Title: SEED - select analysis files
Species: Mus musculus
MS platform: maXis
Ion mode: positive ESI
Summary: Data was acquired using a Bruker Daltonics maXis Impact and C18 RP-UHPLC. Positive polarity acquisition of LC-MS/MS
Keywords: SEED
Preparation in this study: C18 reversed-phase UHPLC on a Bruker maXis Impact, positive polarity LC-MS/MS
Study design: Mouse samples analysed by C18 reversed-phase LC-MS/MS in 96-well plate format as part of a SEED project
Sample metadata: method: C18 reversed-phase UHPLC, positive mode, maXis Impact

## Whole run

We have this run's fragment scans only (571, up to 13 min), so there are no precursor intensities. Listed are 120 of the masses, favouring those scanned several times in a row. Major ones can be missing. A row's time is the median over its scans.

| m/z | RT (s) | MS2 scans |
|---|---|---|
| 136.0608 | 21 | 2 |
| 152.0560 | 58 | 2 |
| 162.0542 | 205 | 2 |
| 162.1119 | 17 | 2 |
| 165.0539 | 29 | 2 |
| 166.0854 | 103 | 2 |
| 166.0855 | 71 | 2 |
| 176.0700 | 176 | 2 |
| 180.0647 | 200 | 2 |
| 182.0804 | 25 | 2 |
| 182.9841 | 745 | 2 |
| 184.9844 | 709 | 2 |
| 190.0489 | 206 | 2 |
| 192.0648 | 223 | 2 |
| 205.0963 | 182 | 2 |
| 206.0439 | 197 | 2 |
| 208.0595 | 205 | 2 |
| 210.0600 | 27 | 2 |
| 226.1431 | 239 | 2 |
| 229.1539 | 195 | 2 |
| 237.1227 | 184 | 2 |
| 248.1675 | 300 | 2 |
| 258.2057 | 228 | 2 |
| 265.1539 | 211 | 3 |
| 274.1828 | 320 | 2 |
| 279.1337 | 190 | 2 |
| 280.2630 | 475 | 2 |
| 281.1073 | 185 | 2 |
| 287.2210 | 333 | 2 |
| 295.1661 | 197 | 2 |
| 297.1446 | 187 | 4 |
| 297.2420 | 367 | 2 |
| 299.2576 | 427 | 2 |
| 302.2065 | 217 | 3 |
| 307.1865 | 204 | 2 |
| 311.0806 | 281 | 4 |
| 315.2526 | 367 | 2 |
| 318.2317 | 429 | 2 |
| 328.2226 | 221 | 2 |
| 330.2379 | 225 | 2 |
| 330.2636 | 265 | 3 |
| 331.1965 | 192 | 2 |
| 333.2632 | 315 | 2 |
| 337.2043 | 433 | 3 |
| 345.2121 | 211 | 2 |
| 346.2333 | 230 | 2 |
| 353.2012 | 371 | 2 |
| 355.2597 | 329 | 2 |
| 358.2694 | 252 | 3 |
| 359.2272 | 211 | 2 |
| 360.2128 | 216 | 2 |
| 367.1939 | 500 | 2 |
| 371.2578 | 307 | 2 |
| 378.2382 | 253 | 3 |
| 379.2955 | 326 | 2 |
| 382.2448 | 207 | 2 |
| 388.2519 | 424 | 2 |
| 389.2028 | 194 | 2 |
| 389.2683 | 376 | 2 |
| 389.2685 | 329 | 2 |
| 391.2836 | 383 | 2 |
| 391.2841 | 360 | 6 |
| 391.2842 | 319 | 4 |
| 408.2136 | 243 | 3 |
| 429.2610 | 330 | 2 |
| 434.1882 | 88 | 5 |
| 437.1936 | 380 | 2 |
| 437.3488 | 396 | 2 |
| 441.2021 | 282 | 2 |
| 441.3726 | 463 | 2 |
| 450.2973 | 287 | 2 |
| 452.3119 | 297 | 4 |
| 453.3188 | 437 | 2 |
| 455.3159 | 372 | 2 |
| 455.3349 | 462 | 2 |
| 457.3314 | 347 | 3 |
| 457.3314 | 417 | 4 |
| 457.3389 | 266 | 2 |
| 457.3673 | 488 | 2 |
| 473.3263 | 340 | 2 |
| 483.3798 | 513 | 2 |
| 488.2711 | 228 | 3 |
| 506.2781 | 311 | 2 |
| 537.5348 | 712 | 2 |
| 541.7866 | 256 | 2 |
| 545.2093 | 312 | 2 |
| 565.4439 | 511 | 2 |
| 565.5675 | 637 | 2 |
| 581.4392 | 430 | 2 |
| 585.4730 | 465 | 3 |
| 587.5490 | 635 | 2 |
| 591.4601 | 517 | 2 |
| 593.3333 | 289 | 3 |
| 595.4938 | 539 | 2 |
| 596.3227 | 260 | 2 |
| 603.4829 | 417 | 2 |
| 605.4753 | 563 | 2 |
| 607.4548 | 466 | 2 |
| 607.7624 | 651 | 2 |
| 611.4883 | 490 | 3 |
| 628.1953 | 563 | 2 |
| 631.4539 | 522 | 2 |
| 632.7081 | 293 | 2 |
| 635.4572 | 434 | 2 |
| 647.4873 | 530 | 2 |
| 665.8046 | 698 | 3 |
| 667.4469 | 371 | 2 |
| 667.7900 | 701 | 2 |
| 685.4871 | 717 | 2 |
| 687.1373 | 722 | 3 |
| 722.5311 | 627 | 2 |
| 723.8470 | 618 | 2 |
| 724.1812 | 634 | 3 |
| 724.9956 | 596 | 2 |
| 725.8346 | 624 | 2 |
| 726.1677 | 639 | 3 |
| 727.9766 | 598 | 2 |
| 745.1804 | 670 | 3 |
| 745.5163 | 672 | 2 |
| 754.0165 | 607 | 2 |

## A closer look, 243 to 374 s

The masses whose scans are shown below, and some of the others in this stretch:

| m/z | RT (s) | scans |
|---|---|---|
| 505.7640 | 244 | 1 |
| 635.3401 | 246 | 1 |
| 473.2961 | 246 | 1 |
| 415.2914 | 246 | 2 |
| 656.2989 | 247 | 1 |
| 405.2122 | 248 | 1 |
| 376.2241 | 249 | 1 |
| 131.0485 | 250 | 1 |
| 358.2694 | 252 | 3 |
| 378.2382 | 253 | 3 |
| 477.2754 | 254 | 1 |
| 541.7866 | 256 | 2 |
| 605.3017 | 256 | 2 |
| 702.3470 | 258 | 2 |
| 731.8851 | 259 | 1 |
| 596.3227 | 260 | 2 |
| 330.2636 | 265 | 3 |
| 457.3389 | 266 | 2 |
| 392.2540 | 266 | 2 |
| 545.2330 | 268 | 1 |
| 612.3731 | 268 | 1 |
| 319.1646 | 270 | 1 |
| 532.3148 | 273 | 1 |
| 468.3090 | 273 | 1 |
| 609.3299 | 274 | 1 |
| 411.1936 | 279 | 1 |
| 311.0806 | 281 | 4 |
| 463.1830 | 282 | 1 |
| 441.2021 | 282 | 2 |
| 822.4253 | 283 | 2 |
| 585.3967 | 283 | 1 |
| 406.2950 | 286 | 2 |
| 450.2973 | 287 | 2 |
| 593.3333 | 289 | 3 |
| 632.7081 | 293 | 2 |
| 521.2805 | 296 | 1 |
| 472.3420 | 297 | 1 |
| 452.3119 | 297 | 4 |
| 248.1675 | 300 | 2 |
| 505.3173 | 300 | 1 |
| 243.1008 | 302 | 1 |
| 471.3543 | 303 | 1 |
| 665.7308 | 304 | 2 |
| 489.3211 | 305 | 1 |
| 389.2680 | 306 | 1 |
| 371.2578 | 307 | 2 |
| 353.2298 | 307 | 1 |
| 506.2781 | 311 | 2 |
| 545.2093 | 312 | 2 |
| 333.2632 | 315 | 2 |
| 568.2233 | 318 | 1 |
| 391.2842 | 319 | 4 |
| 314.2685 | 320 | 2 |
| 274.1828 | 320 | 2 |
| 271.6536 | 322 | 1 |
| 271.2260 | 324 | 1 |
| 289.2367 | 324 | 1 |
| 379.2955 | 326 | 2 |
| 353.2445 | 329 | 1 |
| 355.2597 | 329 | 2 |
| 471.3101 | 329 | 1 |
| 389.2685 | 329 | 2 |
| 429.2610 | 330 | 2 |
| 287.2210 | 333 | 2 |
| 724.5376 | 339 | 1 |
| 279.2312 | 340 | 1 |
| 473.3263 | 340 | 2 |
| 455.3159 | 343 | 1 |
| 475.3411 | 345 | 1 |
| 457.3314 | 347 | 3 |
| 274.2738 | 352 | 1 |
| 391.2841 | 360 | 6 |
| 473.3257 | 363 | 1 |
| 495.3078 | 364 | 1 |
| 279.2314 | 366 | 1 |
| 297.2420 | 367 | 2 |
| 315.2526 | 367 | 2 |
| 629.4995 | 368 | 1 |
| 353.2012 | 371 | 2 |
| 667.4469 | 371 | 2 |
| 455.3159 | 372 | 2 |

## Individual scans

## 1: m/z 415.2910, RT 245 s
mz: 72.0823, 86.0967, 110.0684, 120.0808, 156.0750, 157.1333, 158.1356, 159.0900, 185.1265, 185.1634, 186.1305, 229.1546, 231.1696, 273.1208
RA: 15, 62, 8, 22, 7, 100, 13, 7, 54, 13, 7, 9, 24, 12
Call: Likely formula C20H38N4O5 ([M+H]+, ion C20H39N4O5+).
Peaks:
86.0967: C5H12N+
120.0808: C8H10N+
157.1333: C8H17N2O+
185.1634: C10H21N2O+
229.1546: C11H21N2O3+
231.1696: C11H23N2O3+

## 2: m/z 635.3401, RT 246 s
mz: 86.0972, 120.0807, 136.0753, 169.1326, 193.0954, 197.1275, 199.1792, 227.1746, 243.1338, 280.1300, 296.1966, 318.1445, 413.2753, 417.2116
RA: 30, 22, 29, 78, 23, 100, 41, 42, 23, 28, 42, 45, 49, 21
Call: Likely formula C30H46N6O9 ([M+H]+, ion C30H47N6O9+).
Peaks:
120.0807: C8H10N+
136.0753: C8H10NO+
169.1326: C9H17N2O+
193.0954: C10H13N2O2+
197.1275: C10H17N2O2+
199.1792: C11H23N2O+
227.1746: C12H23N2O2+
296.1966: C15H26N3O3+
318.1445: C16H20N3O4+

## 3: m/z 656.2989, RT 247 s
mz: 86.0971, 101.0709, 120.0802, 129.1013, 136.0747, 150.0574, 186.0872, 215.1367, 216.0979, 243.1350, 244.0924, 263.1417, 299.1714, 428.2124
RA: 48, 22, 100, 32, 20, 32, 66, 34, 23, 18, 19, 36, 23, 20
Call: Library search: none. No formula scored well. Low-mass fragments fit 120.0802 C8H10N+, 101.0709 C4H9N2O+.

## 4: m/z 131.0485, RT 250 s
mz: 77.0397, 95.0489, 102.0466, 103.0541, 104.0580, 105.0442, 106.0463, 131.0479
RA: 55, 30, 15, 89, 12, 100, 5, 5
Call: Ion formula probably C9H7O+. Possibly formed in the source.

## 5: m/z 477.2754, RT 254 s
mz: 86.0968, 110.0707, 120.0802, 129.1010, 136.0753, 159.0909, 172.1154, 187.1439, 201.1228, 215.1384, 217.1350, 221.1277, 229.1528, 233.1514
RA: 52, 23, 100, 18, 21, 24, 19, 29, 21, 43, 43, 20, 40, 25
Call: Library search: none. No formula scored well. Low-mass fragments fit 159.0909 C10H11N2+, 136.0753 C8H10NO+, 120.0802 C8H10N+, 110.0707 C5H8N3+, 86.0968 C5H12N+.

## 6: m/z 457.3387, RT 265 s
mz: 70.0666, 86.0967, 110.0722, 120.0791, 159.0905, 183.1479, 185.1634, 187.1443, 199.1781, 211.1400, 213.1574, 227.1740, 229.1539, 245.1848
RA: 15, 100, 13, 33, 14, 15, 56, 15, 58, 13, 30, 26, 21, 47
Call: Likely formula C23H44N4O5 ([M+H]+, ion C23H45N4O5+).
Peaks:
86.0967: C5H12N+
159.0905: C10H11N2+
183.1479: C10H19N2O+
185.1634: C10H21N2O+
187.1443: C9H19N2O2+
211.1400: C6H19N4O4+
227.1740: C12H23N2O2+
229.1539: C11H21N2O3+
245.1848: C12H25N2O3+

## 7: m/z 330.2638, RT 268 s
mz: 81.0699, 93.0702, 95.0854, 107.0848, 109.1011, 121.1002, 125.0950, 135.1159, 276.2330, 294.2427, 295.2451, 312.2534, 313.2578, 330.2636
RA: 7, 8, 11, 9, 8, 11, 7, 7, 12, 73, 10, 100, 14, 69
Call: Likely formula C18H35NO4 ([M+H]+, ion C18H36NO4+).
Peaks:
81.0699: C6H9+
93.0702: C7H9+
95.0854: C7H11+
107.0848: C8H11+
109.1011: C8H13+
121.1002: C9H13+
125.0950: C8H13O+
135.1159: C10H15+
294.2427: C18H32NO2+ (loss of 2 H2O)
312.2534: C18H34NO3+ (loss of H2O)
330.2636: C18H36NO4+ precursor

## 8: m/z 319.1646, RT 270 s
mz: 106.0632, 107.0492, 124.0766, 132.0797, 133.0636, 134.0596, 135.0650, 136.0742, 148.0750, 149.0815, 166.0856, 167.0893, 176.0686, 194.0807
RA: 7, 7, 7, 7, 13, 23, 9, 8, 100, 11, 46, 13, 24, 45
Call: Likely formula C17H22N2O4 ([M+H]+, ion C17H23N2O4+).
Peaks:
107.0492: C7H7O+
132.0797: C9H10N+
133.0636: C9H9O+
134.0596: C8H8NO+
136.0742: C8H10NO+
148.0750: C9H10NO+
166.0856: C9H12NO2+
194.0807: C10H12NO3+

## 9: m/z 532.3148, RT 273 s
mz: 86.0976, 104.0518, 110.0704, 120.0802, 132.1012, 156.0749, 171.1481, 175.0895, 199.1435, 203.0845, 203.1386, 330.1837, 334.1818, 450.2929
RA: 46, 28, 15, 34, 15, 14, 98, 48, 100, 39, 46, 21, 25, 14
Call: Likely formula C24H45N5O6S ([M+H]+, ion C24H46N5O6S+).
Peaks:
104.0518: C4H10NS+
110.0704: C5H8N3+
120.0802: C8H10N+
132.1012: C6H14NO2+
171.1481: C9H19N2O+
175.0895: C7H15N2OS+
199.1435: C10H19N2O2+
203.1386: C9H19N2O3+
330.1837: C15H28N3O3S+
450.2929: C24H40N3O5+

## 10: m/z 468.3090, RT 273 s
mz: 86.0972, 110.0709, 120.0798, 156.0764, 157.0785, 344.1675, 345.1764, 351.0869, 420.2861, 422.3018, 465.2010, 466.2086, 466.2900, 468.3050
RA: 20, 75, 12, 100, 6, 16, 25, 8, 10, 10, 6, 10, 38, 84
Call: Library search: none. No formula scored well. Low-mass fragments fit 120.0798 C8H10N+.

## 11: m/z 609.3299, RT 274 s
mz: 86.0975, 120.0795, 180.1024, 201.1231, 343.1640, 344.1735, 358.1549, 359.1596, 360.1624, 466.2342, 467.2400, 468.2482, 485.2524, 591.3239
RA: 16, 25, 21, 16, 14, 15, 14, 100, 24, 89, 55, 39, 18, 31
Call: Likely formula C33H44N4O7 ([M+H]+, ion C33H45N4O7+).
Peaks:
120.0795: C8H10N+
201.1231: C9H17N2O3+
343.1640: C19H23N2O4+
344.1735: C22H22N3O+
359.1596: C19H23N2O5+
467.2400: C28H35O6+
468.2482: C26H34N3O5+
485.2524: C28H37O7+

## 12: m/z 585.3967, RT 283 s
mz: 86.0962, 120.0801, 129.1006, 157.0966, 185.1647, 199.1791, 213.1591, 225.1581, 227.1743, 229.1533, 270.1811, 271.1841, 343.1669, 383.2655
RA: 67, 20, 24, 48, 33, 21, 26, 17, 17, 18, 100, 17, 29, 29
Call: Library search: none. No formula scored well. Low-mass fragments fit 120.0801 C8H10N+, 86.0962 C5H12N+.

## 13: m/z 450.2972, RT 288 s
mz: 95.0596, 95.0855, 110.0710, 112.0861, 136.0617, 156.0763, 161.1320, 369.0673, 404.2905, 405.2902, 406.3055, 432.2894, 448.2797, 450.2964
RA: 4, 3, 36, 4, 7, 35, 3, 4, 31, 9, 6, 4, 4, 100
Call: Likely formula C24H39N3O5 ([M+H]+, ion C24H40N3O5+).
Peaks:
95.0596: C5H7N2+
95.0855: C7H11+
110.0710: C5H8N3+
112.0861: C5H10N3+
136.0617: C7H8N2O+•
156.0763: C6H10N3O2+
161.1320: C12H17+
404.2905: C23H38N3O3+ (loss of CH2O2)
406.3055: C23H40N3O3+ (loss of CO2)
450.2964: C24H40N3O5+ precursor

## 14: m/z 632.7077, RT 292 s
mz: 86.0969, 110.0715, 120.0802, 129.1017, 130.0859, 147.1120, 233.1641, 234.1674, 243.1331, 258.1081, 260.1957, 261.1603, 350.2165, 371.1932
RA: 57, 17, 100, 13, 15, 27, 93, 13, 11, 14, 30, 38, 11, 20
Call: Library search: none. No formula scored well. Low-mass fragments fit 147.1120 C6H15N2O2+, 130.0859 C6H12NO2+, 120.0802 C8H10N+, 86.0969 C5H12N+.

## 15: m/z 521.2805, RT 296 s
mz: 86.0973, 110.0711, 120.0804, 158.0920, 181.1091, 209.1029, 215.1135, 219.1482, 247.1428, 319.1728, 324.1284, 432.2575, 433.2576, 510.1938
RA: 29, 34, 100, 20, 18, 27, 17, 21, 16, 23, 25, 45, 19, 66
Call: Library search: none. No formula scored well. Low-mass fragments fit 120.0804 C8H10N+.

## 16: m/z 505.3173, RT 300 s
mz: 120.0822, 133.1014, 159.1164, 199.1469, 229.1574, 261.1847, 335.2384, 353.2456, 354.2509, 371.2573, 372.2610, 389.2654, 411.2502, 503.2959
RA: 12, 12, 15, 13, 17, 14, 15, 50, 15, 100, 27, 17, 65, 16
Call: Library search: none. No formula scored well. Low-mass fragments fit 159.1164 C12H15+, 133.1014 C10H13+.

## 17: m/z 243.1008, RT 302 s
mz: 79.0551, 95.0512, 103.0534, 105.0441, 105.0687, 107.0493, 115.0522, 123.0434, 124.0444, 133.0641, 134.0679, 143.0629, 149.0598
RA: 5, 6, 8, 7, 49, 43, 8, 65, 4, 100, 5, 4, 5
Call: [M+H]+, C15H14O3, Oc1ccc(C2COc3cc(O)ccc3C2)cc1, Equol [level 2].
Peaks:
103.0534: C8H7+
105.0687: C8H9+
107.0493: C7H7O+ hydroxybenzyl
123.0434: C7H7O2+
133.0641: C9H9O+
149.0598: C9H9O2+ (loss of C6H6O)

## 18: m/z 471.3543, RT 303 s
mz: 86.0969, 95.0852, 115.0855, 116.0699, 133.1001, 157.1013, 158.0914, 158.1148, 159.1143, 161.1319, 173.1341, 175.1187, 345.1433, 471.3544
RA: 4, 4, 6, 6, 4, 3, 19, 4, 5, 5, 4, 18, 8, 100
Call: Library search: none. No formula scored well. Low-mass fragments fit 161.1319 C12H17+, 158.0914 C6H12N3O2+, 157.1013 C12H13+, 133.1001 C10H13+, 116.0699 C5H10NO2+, 115.0855 C5H11N2O+, 95.0852 C7H11+, 86.0969 C5H12N+.

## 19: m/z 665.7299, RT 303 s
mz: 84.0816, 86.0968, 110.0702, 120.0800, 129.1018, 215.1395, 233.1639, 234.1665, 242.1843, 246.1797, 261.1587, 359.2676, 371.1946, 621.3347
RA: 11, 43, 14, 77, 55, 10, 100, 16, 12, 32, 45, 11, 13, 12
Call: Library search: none. Ranked ion formulas (unconfirmed): C44H93N2O+, score 0.09. Low-mass fragments fit 120.0800 C8H10N+, 110.0702 C5H8N3+, 86.0968 C5H12N+.

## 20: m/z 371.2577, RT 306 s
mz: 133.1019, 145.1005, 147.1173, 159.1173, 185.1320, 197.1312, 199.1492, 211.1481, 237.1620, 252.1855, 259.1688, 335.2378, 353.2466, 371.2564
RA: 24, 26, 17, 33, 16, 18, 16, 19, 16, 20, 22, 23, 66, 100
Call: Ion formula C24H35O3+; adduct and structure open.
Peaks:
145.1005: C11H13+
185.1320: C14H17+
197.1312: C15H17+
211.1481: C16H19+
237.1620: C18H21+
252.1855: C19H24+•
259.1688: C17H23O2+
353.2466: C24H33O2+ (loss of H2O)
371.2564: C24H35O3+ precursor

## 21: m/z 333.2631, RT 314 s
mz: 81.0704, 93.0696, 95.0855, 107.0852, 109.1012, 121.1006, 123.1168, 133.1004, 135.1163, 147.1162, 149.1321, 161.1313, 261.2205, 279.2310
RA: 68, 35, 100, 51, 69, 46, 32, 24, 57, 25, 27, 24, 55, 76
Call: Likely formula C18H36O5 ([M+H]+, ion C18H37O5+).
Peaks:
81.0704: C6H9+
93.0696: C7H9+
95.0855: C7H11+
107.0852: C8H11+
109.1012: C8H13+
121.1006: C9H13+
123.1168: C9H15+
133.1004: C10H13+
135.1163: C10H15+
147.1162: C11H15+
149.1321: C11H17+
161.1313: C12H17+
261.2205: C18H29O+
279.2310: C18H31O2+ (loss of 3 H2O)

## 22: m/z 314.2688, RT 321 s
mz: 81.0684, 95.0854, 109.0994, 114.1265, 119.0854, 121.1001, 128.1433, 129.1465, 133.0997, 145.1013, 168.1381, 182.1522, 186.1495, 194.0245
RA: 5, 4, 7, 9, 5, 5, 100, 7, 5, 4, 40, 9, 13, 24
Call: Ion formula C18H36NO3+; adduct and structure open.
Peaks:
95.0854: C7H11+
114.1265: C7H16N+
119.0854: C9H11+
121.1001: C9H13+
128.1433: C8H18N+
133.0997: C10H13+
145.1013: C11H13+
168.1381: C10H18NO+
182.1522: C11H20NO+

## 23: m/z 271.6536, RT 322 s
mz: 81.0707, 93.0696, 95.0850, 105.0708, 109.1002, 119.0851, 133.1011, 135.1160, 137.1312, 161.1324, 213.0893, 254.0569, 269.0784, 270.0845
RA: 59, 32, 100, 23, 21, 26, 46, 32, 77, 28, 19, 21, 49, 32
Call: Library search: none. No formula scored well.

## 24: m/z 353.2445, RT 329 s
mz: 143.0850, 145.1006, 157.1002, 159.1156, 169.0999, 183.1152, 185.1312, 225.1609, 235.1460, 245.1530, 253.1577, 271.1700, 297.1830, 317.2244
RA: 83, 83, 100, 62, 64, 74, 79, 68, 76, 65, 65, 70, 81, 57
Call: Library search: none. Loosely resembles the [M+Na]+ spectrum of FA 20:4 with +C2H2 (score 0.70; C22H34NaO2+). No formula scored well. Low-mass fragments fit 169.0999 C13H13+, 159.1156 C12H15+, 157.1002 C12H13+, 145.1006 C11H13+, 143.0850 C11H11+.

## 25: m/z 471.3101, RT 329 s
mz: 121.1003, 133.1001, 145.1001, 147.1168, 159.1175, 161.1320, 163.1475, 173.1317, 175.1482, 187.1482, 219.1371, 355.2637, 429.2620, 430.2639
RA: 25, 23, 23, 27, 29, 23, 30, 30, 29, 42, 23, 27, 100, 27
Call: Ion formula C29H43O5+; adduct and structure open.
Peaks:
121.1003: C9H13+
133.1001: C10H13+
145.1001: C11H13+
147.1168: C11H15+
161.1320: C12H17+
163.1475: C12H19+
173.1317: C13H17+
175.1482: C13H19+
187.1482: C14H19+
219.1371: C14H19O2+
355.2637: C24H35O2+
429.2620: C26H37O5+ (loss of C3H6)

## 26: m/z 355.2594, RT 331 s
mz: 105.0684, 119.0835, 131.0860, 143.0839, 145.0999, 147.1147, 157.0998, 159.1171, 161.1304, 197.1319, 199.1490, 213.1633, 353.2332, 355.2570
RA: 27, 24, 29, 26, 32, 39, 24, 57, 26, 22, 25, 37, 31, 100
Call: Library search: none. No formula scored well. Low-mass fragments fit 159.1171 C12H15+, 145.0999 C11H13+.

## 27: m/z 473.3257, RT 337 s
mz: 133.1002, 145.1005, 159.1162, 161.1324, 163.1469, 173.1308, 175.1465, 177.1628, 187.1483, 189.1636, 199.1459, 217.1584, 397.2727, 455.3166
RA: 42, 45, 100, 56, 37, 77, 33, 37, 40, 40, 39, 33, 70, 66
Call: Ion formula C29H45O5+; adduct and structure open.
Peaks:
133.1002: C10H13+
145.1005: C11H13+
159.1162: C12H15+
161.1324: C12H17+
163.1469: C12H19+
173.1308: C13H17+
175.1465: C13H19+
177.1628: C13H21+
187.1483: C14H19+
189.1636: C14H21+
217.1584: C15H21O+
397.2727: C26H37O3+ (loss of C3H8O2)

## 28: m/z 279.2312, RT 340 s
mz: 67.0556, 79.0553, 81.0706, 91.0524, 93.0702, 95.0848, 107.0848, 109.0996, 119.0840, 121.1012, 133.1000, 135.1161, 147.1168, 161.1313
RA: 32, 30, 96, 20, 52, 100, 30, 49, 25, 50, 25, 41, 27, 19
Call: Ion formula C18H31O2+; adduct and structure open.
Peaks:
93.0702: C7H9+
95.0848: C7H11+
107.0848: C8H11+
121.1012: C9H13+
133.1000: C10H13+
135.1161: C10H15+
147.1168: C11H15+
161.1313: C12H17+

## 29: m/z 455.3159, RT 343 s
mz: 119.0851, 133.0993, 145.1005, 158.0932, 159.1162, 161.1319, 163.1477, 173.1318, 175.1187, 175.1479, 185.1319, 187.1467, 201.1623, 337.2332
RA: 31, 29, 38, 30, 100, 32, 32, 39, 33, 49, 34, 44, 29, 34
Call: Ion formula C29H43O4+; adduct and structure open.
Peaks:
119.0851: C9H11+
145.1005: C11H13+
159.1162: C12H15+
161.1319: C12H17+
163.1477: C12H19+
173.1318: C13H17+
175.1479: C13H19+
185.1319: C14H17+
187.1467: C14H19+
201.1623: C15H21+

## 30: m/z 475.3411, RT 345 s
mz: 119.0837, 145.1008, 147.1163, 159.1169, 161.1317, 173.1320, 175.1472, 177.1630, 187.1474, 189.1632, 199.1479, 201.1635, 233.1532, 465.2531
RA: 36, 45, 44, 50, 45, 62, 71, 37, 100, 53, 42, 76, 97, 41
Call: Likely formula C29H46O5 ([M+H]+, ion C29H47O5+).
Peaks:
145.1008: C11H13+
147.1163: C11H15+
159.1169: C12H15+
161.1317: C12H17+
173.1320: C13H17+
175.1472: C13H19+
177.1630: C13H21+
187.1474: C14H19+
189.1632: C14H21+
199.1479: C15H19+
201.1635: C15H21+
233.1532: C15H21O2+

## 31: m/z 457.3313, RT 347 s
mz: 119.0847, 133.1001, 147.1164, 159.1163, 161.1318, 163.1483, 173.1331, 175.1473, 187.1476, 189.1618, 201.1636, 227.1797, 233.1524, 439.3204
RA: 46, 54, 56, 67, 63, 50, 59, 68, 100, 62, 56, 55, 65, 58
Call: Ion formula C29H45O4+; adduct and structure open.
Peaks:
119.0847: C9H11+
133.1001: C10H13+
147.1164: C11H15+
159.1163: C12H15+
161.1318: C12H17+
163.1483: C12H19+
175.1473: C13H19+
187.1476: C14H19+
201.1636: C15H21+
227.1797: C17H23+
233.1524: C15H21O2+
439.3204: C29H43O3+ (loss of H2O)

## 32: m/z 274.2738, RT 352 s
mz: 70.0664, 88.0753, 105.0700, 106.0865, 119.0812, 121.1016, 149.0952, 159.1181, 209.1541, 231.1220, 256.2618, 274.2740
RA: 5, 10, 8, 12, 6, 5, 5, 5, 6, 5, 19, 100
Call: Likely formula C16H35NO2 ([M+H]+, ion C16H36NO2+).
Peaks:
88.0753: C4H10NO+
106.0865: C4H12NO2+
121.1016: C9H13+
256.2618: C16H34NO+ (loss of H2O)
274.2740: C16H36NO2+ precursor
Candidates, with the chance of each:
Lauryldiethanolamine, CCCCCCCCCCCCN(CCO)CCO as [M+H]+ 48%
Palmitic acid, CCCCCCCCCCCCCCCC(=O)O as [M+NH4]+ 10%
none of these 42%

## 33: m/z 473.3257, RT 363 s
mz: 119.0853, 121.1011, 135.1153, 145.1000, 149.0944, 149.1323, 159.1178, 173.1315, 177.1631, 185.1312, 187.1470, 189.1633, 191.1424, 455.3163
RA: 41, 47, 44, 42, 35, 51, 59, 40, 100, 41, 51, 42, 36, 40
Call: Likely formula C29H44O5 ([M+H]+, ion C29H45O5+).
Peaks:
119.0853: C9H11+
121.1011: C9H13+
135.1153: C10H15+
145.1000: C11H13+
149.1323: C11H17+
173.1315: C13H17+
177.1631: C13H21+
185.1312: C14H17+
187.1470: C14H19+
189.1633: C14H21+
191.1424: C13H19O+
455.3163: C29H43O4+ (loss of H2O)

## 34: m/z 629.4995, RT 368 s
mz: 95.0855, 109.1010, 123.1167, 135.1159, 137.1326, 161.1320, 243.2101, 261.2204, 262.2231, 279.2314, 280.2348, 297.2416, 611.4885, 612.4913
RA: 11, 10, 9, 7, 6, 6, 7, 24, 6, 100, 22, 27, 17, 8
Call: Ion formula C36H69O8+; adduct and structure open.
Peaks:
95.0855: C7H11+
109.1010: C8H13+
123.1167: C9H15+
135.1159: C10H15+
137.1326: C10H17+
161.1320: C12H17+
243.2101: C18H27+
261.2204: C18H29O+
279.2314: C18H31O2+
297.2416: C18H33O3+
611.4885: C36H67O7+ (loss of H2O)

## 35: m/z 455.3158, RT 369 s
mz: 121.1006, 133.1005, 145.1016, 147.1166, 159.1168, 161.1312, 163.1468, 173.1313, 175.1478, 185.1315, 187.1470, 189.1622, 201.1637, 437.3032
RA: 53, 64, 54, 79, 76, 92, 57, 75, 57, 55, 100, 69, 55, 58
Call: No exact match. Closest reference: Machaerogenin, CC1(CO)CC2C3=CCC4C5(C)CCC(O)C(C)(C)C5CCC4(C)C3(C)CCC23CC1OC3=O ([M+H]+ 471.3469), shifted by -16.0313 (-CH4). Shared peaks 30, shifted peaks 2. Likely C29H42O4, observed as [M+H]+. The scaffold is a hypothesis.
Peaks:
121.1006: C9H13+
133.1005: C10H13+
145.1016: C11H13+
147.1166: C11H15+
159.1168: C12H15+
161.1312: C12H17+
163.1468: C12H19+
173.1313: C13H17+
175.1478: C13H19+
185.1315: C14H17+
187.1470: C14H19+
189.1622: C14H21+
201.1637: C15H21+

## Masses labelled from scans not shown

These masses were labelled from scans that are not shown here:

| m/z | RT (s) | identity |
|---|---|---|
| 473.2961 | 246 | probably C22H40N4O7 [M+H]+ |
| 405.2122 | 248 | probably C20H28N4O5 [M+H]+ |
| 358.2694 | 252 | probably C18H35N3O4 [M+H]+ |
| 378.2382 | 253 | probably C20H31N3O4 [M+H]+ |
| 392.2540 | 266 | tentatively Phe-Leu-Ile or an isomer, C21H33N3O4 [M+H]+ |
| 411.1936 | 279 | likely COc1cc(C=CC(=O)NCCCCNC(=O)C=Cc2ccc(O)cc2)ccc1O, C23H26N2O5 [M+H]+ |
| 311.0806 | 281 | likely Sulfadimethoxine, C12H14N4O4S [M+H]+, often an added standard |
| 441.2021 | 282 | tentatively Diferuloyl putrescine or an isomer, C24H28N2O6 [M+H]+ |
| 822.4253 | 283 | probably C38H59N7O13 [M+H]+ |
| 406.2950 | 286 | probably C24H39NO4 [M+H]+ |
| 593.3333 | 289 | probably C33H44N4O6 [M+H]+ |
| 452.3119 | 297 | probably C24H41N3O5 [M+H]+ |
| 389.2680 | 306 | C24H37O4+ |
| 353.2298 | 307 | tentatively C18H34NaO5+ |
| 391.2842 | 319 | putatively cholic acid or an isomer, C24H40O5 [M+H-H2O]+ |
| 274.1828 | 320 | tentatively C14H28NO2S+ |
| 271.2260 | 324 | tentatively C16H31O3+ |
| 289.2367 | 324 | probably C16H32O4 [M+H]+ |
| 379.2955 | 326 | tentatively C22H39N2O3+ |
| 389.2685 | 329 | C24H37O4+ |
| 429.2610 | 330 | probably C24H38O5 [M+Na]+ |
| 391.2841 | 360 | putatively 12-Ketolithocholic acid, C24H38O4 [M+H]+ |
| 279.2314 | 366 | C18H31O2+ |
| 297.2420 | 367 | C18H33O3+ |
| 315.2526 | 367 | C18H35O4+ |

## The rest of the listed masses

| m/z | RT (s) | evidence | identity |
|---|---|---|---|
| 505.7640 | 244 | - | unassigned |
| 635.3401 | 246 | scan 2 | probably C30H46N6O9 [M+H]+ |
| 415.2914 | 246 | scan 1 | probably C20H38N4O5 [M+H]+ |
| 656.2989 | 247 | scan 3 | unassigned |
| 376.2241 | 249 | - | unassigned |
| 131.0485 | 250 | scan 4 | tentatively C9H7O+ |
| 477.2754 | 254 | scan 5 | unassigned |
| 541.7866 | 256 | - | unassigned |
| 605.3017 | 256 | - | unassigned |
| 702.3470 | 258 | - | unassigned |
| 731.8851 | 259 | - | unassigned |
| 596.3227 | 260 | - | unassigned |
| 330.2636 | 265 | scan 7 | probably C18H35NO4 [M+H]+ |
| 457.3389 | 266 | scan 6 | probably C23H44N4O5 [M+H]+ |
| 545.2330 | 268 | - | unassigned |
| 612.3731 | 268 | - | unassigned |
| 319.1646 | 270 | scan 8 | probably C17H22N2O4 [M+H]+ |
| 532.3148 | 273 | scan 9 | probably C24H45N5O6S [M+H]+ |
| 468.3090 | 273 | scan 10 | unassigned |
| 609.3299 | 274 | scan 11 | probably C33H44N4O7 [M+H]+ |
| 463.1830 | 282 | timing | probably [M+Na]+ of the molecule that gives 441.2021 (tentatively Diferuloyl putrescine or an isomer) |
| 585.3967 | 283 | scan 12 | unassigned |
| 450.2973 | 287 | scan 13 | probably C24H39N3O5 [M+H]+ |
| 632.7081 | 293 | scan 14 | unassigned |
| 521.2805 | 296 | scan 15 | unassigned |
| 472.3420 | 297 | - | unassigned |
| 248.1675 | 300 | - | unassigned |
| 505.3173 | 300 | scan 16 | unassigned |
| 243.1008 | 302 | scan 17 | putatively Equol, C15H14O3 [M+H]+ |
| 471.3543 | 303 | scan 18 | unassigned |
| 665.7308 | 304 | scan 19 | unassigned |
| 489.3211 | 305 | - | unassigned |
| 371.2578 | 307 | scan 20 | C24H35O3+ |
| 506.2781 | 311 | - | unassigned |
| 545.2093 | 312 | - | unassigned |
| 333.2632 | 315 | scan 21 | probably C18H36O5 [M+H]+ |
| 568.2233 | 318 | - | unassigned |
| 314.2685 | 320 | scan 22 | C18H36NO3+ |
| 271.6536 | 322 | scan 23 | unassigned |
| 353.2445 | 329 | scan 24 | unassigned |
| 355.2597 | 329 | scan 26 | unassigned |
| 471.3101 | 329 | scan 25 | C29H43O5+ |
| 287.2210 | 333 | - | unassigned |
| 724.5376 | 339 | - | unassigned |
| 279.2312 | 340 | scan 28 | C18H31O2+ |
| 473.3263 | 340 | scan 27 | C29H45O5+ |
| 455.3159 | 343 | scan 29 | C29H43O4+ |
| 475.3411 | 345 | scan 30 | probably C29H46O5 [M+H]+ |
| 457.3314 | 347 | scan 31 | C29H45O4+ |
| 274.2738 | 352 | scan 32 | probably C16H35NO2 [M+H]+ |
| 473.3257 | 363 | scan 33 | probably C29H44O5 [M+H]+ |
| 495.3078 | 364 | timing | probably [M+Na]+ of the molecule that gives 473.3257 (C29H44O5) |
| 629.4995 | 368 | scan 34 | C36H69O8+ |
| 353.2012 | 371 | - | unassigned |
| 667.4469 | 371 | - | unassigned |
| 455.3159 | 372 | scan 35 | probably C29H42O4 [M+H]+ |

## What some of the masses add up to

- At 282 s, 2 masses probably come from one molecule, tentatively Diferuloyl putrescine or an isomer (C24H28N2O6): 441.2021 [M+H]+ and 463.1830 [M+Na]+.
- At 363 s, 2 masses probably come from one molecule, C29H44O5: 473.3257 [M+H]+ and 495.3078 [M+Na]+.